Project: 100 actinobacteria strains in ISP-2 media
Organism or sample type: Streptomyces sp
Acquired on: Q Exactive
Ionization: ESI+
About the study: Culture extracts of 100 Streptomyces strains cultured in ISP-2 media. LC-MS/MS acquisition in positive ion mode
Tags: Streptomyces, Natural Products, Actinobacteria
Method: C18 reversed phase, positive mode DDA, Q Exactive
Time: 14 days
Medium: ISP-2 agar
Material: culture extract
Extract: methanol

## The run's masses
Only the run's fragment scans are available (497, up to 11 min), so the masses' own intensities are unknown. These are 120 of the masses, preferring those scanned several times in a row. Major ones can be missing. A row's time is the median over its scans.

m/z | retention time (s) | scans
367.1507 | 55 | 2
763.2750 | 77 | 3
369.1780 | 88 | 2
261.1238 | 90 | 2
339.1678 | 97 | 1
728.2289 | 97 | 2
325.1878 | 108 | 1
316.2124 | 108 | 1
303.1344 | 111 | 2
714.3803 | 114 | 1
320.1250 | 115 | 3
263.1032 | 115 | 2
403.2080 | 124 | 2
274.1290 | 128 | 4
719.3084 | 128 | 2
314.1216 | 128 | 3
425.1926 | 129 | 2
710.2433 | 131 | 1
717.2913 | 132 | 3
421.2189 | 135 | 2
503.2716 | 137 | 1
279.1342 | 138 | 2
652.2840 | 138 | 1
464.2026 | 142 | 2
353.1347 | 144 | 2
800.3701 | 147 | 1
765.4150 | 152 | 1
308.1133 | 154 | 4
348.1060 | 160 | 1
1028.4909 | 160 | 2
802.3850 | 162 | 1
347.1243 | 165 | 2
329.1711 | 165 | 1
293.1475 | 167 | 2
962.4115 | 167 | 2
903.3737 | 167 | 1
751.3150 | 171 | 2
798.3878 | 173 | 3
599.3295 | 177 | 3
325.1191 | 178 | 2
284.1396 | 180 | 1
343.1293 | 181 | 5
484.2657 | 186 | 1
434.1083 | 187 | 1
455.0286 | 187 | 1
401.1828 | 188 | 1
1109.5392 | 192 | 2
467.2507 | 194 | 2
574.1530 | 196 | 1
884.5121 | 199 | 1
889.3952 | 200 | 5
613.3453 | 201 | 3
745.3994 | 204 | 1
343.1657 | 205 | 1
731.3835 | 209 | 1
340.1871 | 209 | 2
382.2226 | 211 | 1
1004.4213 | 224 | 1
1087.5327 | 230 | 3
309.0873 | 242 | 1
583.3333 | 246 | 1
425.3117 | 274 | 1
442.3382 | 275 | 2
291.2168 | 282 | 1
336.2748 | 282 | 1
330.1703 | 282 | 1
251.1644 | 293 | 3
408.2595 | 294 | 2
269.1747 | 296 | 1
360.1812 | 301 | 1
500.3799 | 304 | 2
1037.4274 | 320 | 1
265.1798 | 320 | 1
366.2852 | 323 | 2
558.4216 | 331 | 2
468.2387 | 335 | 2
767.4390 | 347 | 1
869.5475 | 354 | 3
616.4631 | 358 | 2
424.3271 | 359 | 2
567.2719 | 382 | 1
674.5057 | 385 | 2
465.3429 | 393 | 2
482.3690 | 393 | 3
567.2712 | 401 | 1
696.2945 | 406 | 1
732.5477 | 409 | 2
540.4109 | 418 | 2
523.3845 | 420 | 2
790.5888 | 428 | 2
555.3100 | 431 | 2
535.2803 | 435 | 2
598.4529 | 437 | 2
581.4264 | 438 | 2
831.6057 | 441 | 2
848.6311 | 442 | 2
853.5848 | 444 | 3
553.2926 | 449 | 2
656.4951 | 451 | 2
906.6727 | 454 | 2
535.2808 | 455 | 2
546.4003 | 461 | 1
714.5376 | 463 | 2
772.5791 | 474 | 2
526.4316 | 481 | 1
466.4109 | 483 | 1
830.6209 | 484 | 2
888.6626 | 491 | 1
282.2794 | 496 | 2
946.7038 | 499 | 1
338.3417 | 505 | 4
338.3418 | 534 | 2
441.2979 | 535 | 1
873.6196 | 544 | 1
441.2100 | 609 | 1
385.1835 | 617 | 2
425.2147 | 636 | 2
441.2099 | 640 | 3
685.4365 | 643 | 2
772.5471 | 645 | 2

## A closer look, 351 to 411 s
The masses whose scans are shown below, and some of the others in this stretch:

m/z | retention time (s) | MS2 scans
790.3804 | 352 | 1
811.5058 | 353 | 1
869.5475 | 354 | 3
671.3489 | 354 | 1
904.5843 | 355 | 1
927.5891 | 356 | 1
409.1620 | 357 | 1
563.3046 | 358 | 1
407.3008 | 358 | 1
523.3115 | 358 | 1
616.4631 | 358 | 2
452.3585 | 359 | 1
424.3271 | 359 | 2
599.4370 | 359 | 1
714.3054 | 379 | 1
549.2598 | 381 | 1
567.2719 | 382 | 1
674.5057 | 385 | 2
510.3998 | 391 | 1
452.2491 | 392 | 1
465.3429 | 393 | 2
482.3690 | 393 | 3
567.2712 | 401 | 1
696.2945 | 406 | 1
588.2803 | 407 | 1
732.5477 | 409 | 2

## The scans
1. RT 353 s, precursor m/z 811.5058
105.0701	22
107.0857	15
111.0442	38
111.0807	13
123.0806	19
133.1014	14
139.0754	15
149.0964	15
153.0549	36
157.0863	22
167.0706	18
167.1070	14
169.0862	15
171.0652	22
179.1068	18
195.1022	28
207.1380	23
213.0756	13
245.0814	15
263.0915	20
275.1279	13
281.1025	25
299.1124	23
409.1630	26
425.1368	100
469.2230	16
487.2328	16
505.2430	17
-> By mass alone: 157.0863 C8H13O3+, 153.0549 C8H9O3+, 149.0964 C10H13O+, 133.1014 C10H13+, 123.0806 C8H11O+, 111.0807 C7H11O+, 111.0442 C6H7O2+, 107.0857 C8H11+, 105.0701 C8H9+.

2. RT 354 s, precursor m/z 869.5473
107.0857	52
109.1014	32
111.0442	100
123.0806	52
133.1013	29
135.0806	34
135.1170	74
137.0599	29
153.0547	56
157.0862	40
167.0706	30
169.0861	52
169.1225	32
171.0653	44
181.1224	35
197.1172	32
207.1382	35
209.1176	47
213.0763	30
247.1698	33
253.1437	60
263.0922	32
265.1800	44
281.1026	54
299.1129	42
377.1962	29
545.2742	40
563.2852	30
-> By mass alone: 169.1225 C10H17O2+, 157.0862 C8H13O3+, 153.0547 C8H9O3+, 135.1170 C10H15+, 135.0806 C9H11O+, 133.1013 C10H13+, 123.0806 C8H11O+, 111.0442 C6H7O2+, 109.1014 C8H13+, 107.0857 C8H11+.

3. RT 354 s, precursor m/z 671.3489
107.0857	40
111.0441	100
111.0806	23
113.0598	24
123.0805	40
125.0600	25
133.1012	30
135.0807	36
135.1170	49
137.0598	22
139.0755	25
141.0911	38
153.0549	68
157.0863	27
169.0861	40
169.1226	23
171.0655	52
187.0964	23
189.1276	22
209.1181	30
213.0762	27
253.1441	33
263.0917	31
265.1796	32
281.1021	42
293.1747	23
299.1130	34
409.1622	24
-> By mass alone: 169.1226 C10H17O2+, 157.0863 C8H13O3+, 153.0549 C8H9O3+, 141.0911 C8H13O2+, 135.1170 C10H15+, 135.0807 C9H11O+, 133.1012 C10H13+, 125.0600 C7H9O2+, 123.0805 C8H11O+, 113.0598 C6H9O2+, 111.0806 C7H11O+, 111.0441 C6H7O2+, 107.0857 C8H11+.

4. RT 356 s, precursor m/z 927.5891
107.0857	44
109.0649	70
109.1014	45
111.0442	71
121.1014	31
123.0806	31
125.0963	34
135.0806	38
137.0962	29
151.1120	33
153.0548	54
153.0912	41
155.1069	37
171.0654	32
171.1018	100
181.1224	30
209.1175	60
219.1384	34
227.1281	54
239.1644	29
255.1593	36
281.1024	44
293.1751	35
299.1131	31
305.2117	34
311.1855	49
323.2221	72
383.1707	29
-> By mass alone: 171.1018 C9H15O3+, 155.1069 C9H15O2+, 153.0548 C8H9O3+, 151.1120 C10H15O+, 137.0962 C9H13O+, 135.0806 C9H11O+, 125.0963 C8H13O+, 123.0806 C8H11O+, 121.1014 C9H13+, 111.0442 C6H7O2+, 109.1014 C8H13+, 109.0649 C7H9O+, 107.0857 C8H11+.

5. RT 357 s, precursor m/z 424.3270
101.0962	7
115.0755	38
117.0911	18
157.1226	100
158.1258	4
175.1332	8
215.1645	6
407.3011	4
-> Ion C21H46NO7+, likely [M+NH4]+ of C21H42O7; structure open. (p = 0.99). Likely class: Organooxygen compounds.
Structure candidates for C21H42O7 [M+NH4]+, most likely first: C=CCOCC(C)OCC(C)OCC(C)OCC(C)OCC(C)OCC(C)O, p=46% | something else, p=54%
Peak assignments: 407.3011: C21H43O7+ (loss of NH3) | 215.1645: C12H23O3+ | 175.1332: C9H19O3+ | 157.1226: C9H17O2+ | 117.0911: C6H13O2+ | 115.0755: C6H11O2+ | 101.0962: C6H13O+

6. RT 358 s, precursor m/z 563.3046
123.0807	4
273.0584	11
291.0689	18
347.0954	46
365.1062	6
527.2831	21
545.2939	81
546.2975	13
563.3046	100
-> Mass differences fit H2O to 545.2939, 2 H2O to 527.2831.

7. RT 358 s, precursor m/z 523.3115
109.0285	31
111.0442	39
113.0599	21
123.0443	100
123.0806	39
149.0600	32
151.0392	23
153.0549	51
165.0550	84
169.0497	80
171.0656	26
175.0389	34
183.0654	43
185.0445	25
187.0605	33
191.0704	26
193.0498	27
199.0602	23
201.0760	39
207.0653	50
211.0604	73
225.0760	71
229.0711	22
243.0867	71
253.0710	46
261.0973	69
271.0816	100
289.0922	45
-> By mass alone: 153.0549 C8H9O3+, 123.0806 C8H11O+, 123.0443 C7H7O2+, 113.0599 C6H9O2+, 111.0442 C6H7O2+, 109.0285 C6H5O2+.

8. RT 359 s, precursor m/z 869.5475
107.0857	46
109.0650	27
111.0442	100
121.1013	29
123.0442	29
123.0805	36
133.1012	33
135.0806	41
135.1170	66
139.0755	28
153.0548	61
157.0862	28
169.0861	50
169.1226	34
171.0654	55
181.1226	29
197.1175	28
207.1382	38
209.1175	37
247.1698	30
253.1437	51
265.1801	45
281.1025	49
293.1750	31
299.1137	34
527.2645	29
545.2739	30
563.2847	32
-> By mass alone: 169.1226 C10H17O2+, 157.0862 C8H13O3+, 153.0548 C8H9O3+, 135.1170 C10H15+, 135.0806 C9H11O+, 133.1012 C10H13+, 123.0442 C7H7O2+, 121.1013 C9H13+, 111.0442 C6H7O2+, 109.0650 C7H9O+, 107.0857 C8H11+.

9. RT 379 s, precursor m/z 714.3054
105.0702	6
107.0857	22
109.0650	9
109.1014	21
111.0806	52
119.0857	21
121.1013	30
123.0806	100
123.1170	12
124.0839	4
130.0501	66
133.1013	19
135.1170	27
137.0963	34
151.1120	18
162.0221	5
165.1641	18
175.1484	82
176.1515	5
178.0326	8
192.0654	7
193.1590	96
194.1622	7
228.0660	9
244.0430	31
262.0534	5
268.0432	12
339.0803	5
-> By mass alone: 165.1641 C12H21+, 151.1120 C10H15O+, 137.0963 C9H13O+, 135.1170 C10H15+, 133.1013 C10H13+, 130.0501 C5H8NO3+, 123.1170 C9H15+, 123.0806 C8H11O+, 121.1013 C9H13+, 119.0857 C9H11+, 111.0806 C7H11O+, 109.1014 C8H13+, 109.0650 C7H9O+, 107.0857 C8H11+, 105.0702 C8H9+.

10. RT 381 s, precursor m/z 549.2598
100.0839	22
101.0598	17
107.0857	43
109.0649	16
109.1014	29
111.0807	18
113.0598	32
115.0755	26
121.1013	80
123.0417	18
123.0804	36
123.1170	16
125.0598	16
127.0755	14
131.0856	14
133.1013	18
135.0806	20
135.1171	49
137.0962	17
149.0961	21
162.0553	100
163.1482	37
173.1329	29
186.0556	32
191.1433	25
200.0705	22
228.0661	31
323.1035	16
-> By mass alone: 173.1329 C13H17+, 163.1482 C12H19+, 137.0962 C9H13O+, 135.1171 C10H15+, 135.0806 C9H11O+, 133.1013 C10H13+, 131.0856 C10H11+, 127.0755 C7H11O2+, 125.0598 C7H9O2+, 123.1170 C9H15+, 121.1013 C9H13+, 115.0755 C6H11O2+, 113.0598 C6H9O2+, 111.0807 C7H11O+, 109.1014 C8H13+, 109.0649 C7H9O+, 107.0857 C8H11+, 101.0598 C5H9O2+. Candidate ion formulas, none certain: C31H37N2O7+ 0.13.

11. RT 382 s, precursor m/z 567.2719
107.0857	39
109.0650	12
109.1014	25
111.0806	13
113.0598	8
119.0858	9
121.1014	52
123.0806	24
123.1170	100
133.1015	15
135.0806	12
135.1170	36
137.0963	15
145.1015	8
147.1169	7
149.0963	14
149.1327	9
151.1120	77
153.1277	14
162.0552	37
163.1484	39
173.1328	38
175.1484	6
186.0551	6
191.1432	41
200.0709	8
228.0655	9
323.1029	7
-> By mass alone: 173.1328 C13H17+, 163.1484 C12H19+, 153.1277 C10H17O+, 151.1120 C10H15O+, 149.1327 C11H17+, 149.0963 C10H13O+, 147.1169 C11H15+, 145.1015 C11H13+, 137.0963 C9H13O+, 135.1170 C10H15+, 135.0806 C9H11O+, 133.1015 C10H13+, 123.1170 C9H15+, 123.0806 C8H11O+, 121.1014 C9H13+, 119.0858 C9H11+, 113.0598 C6H9O2+, 111.0806 C7H11O+, 109.1014 C8H13+, 109.0650 C7H9O+, 107.0857 C8H11+.

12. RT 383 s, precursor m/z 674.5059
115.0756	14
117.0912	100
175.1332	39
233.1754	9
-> [M+NH4]+ of C33H68O12; best candidate, uncertain: PPG (11), CC(O)COC(C)COC(C)COC(C)COC(C)COC(C)COC(C)COC(C)COC(C)COC(C)COC(C)CO. (p = 0.69). Likely class: Organooxygen compounds.
Structure candidates for C33H68O12 [M+NH4]+, most likely first: PPG (11), CC(O)COC(C)COC(C)COC(C)COC(C)COC(C)COC(C)COC(C)COC(C)COC(C)COC(C)CO, p=69% | something else, p=31%
Peak assignments: 233.1754: C12H25O4+ | 175.1332: C9H19O3+ | 117.0912: C6H13O2+ | 115.0756: C6H11O2+

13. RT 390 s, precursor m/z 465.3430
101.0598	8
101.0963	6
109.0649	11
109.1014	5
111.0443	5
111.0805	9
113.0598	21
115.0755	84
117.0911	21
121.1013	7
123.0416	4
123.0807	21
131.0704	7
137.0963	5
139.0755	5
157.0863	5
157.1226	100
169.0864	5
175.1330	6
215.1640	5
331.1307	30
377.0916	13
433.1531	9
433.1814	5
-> Ion C24H49O8+, likely [M+H]+ of C24H48O8; structure open. (p = 0.84).
Peak assignments: 215.1640: C12H23O3+ | 175.1330: C9H19O3+ | 169.0864: C9H13O3+ | 157.1226: C9H17O2+ | 157.0863: C8H13O3+ | 139.0755: C8H11O2+ | 137.0963: C9H13O+ | 131.0704: C6H11O3+ | 123.0807: C8H11O+ | 121.1013: C9H13+ | 117.0911: C6H13O2+ | 115.0755: C6H11O2+ | 113.0598: C6H9O2+ | 111.0805: C7H11O+ | 111.0443: C6H7O2+ | 109.1014: C8H13+ | 109.0649: C7H9O+ | 101.0963: C6H13O+ | 101.0598: C5H9O2+

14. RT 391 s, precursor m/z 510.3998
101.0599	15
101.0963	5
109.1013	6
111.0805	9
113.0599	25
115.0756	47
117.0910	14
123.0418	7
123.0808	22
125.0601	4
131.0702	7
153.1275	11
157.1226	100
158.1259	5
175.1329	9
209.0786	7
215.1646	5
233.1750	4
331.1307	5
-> Candidate ion formulas, none certain: C26H56NO8+ 0.59. Top candidate: [M+NH4]+ of C26H52O8. Under C26H56NO8+: assigned product ions: 233.1750 C12H25O4+, 215.1646 C12H23O3+, 175.1329 C9H19O3+, 157.1226 C9H17O2+, 153.1275 C10H17O+, 131.0702 C6H11O3+, 125.0601 C7H9O2+, 123.0808 C8H11O+, 117.0910 C6H13O2+, 115.0756 C6H11O2+, 113.0599 C6H9O2+, 111.0805 C7H11O+, 109.1013 C8H13+, 101.0963 C6H13O+, 101.0599 C5H9O2+.

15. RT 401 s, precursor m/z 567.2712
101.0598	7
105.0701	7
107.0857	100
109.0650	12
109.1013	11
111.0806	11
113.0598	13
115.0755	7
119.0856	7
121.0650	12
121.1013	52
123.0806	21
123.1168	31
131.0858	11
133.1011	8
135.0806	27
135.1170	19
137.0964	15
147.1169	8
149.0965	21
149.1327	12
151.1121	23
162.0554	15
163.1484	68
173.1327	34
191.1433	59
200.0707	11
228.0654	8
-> By mass alone: 173.1327 C13H17+, 163.1484 C12H19+, 151.1121 C10H15O+, 149.1327 C11H17+, 149.0965 C10H13O+, 147.1169 C11H15+, 137.0964 C9H13O+, 135.1170 C10H15+, 135.0806 C9H11O+, 133.1011 C10H13+, 131.0858 C10H11+, 123.1168 C9H15+, 123.0806 C8H11O+, 121.1013 C9H13+, 121.0650 C8H9O+, 119.0856 C9H11+, 115.0755 C6H11O2+, 113.0598 C6H9O2+, 111.0806 C7H11O+, 109.1013 C8H13+, 109.0650 C7H9O+, 107.0857 C8H11+, 105.0701 C8H9+, 101.0598 C5H9O2+. Candidate ion formulas, none certain: C31H39N2O8+ 0.21.

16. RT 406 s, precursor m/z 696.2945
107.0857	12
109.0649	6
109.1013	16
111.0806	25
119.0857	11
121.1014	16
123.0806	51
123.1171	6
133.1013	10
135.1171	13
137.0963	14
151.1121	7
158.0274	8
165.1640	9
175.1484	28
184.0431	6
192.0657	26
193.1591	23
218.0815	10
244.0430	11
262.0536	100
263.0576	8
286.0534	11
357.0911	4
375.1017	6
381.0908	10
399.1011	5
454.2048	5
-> By mass alone: 165.1640 C12H21+, 151.1121 C10H15O+, 137.0963 C9H13O+, 135.1171 C10H15+, 133.1013 C10H13+, 123.1171 C9H15+, 123.0806 C8H11O+, 121.1014 C9H13+, 119.0857 C9H11+, 111.0806 C7H11O+, 109.1013 C8H13+, 109.0649 C7H9O+, 107.0857 C8H11+.

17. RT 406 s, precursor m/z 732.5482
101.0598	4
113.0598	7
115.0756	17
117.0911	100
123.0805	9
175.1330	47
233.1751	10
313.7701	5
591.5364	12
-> [M+NH4]+ of C36H74O13; best candidate, uncertain: PPG (12), CC(O)COC(C)COC(C)COC(C)COC(C)COC(C)COC(C)COC(C)COC(C)COC(C)COC(C)COC(C)CO. (p = 0.65).
Structure candidates for C36H74O13 [M+NH4]+, most likely first: PPG (12), CC(O)COC(C)COC(C)COC(C)COC(C)COC(C)COC(C)COC(C)COC(C)COC(C)COC(C)COC(C)CO, p=65% | something else, p=35%
Peak assignments: 233.1751: C12H25O4+ | 175.1330: C9H19O3+ | 123.0805: C8H11O+ | 117.0911: C6H13O2+ | 115.0756: C6H11O2+ | 113.0598: C6H9O2+ | 101.0598: C5H9O2+

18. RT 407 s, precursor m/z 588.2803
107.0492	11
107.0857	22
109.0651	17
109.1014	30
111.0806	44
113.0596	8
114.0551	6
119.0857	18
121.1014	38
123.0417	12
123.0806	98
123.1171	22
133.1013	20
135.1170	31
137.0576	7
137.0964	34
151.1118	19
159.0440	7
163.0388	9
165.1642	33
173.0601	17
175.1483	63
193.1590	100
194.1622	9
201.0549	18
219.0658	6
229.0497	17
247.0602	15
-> Candidate ion formulas, none certain: C31H42NO10+ 0.66. Under C31H42NO10+: fragment formulas: 247.0602 C13H11O5+, 229.0497 C13H9O4+, 219.0658 C12H11O4+, 201.0549 C12H9O3+, 193.1590 C13H21O+, 175.1483 C13H19+, 173.0601 C11H9O2+, 165.1642 C12H21+, 163.0388 C9H7O3+, 159.0440 C10H7O2+, 151.1118 C10H15O+, 137.0964 C9H13O+, 135.1170 C10H15+, 133.1013 C10H13+, 123.1171 C9H15+, 123.0806 C8H11O+, 121.1014 C9H13+, 119.0857 C9H11+, 113.0596 C6H9O2+, 111.0806 C7H11O+, 109.1014 C8H13+, 109.0651 C7H9O+, 107.0857 C8H11+, 107.0492 C7H7O+.

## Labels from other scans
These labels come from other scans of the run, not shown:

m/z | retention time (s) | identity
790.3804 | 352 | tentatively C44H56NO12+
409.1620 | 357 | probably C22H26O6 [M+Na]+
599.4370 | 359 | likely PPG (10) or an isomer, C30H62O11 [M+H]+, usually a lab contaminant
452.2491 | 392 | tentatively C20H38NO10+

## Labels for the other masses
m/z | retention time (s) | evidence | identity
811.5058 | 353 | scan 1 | unlabelled
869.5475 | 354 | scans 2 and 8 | unlabelled
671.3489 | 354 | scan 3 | unlabelled
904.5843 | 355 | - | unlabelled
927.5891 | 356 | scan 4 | unlabelled
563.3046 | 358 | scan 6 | unlabelled
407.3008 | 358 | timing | probably [M+H]+ of the molecule that gives 424.3271 (C21H42O7)
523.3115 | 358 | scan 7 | unlabelled
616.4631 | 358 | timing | probably [M+NH4]+ of the molecule that gives 599.4370 (likely PPG (10) or an isomer), usually a lab contaminant
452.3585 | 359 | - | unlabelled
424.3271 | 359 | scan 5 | probably C21H42O7 [M+NH4]+
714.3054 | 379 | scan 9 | unlabelled
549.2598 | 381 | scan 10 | unlabelled
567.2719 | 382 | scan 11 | unlabelled
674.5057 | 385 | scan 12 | tentatively PPG (11), C33H68O12 [M+NH4]+, usually a lab contaminant
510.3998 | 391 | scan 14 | unlabelled
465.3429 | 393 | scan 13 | probably C24H48O8 [M+H]+
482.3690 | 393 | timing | probably [M+NH4]+ of the molecule that gives 465.3429 (C24H48O8)
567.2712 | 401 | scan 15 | unlabelled
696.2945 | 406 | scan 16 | unlabelled
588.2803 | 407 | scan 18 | unlabelled
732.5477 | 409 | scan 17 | tentatively PPG (12), C36H74O13 [M+NH4]+, usually a lab contaminant

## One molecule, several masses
- At 359 s, 2 masses probably come from one molecule, C21H42O7: 424.3271 [M+NH4]+ and 407.3008 [M+H]+.
- At 359 s, 2 masses probably come from one molecule, likely PPG (10) or an isomer (C30H62O11), usually a lab contaminant: 599.4370 [M+H]+ and 616.4631 [M+NH4]+.
- At 393 s, 2 masses probably come from one molecule, C24H48O8: 465.3429 [M+H]+ and 482.3690 [M+NH4]+.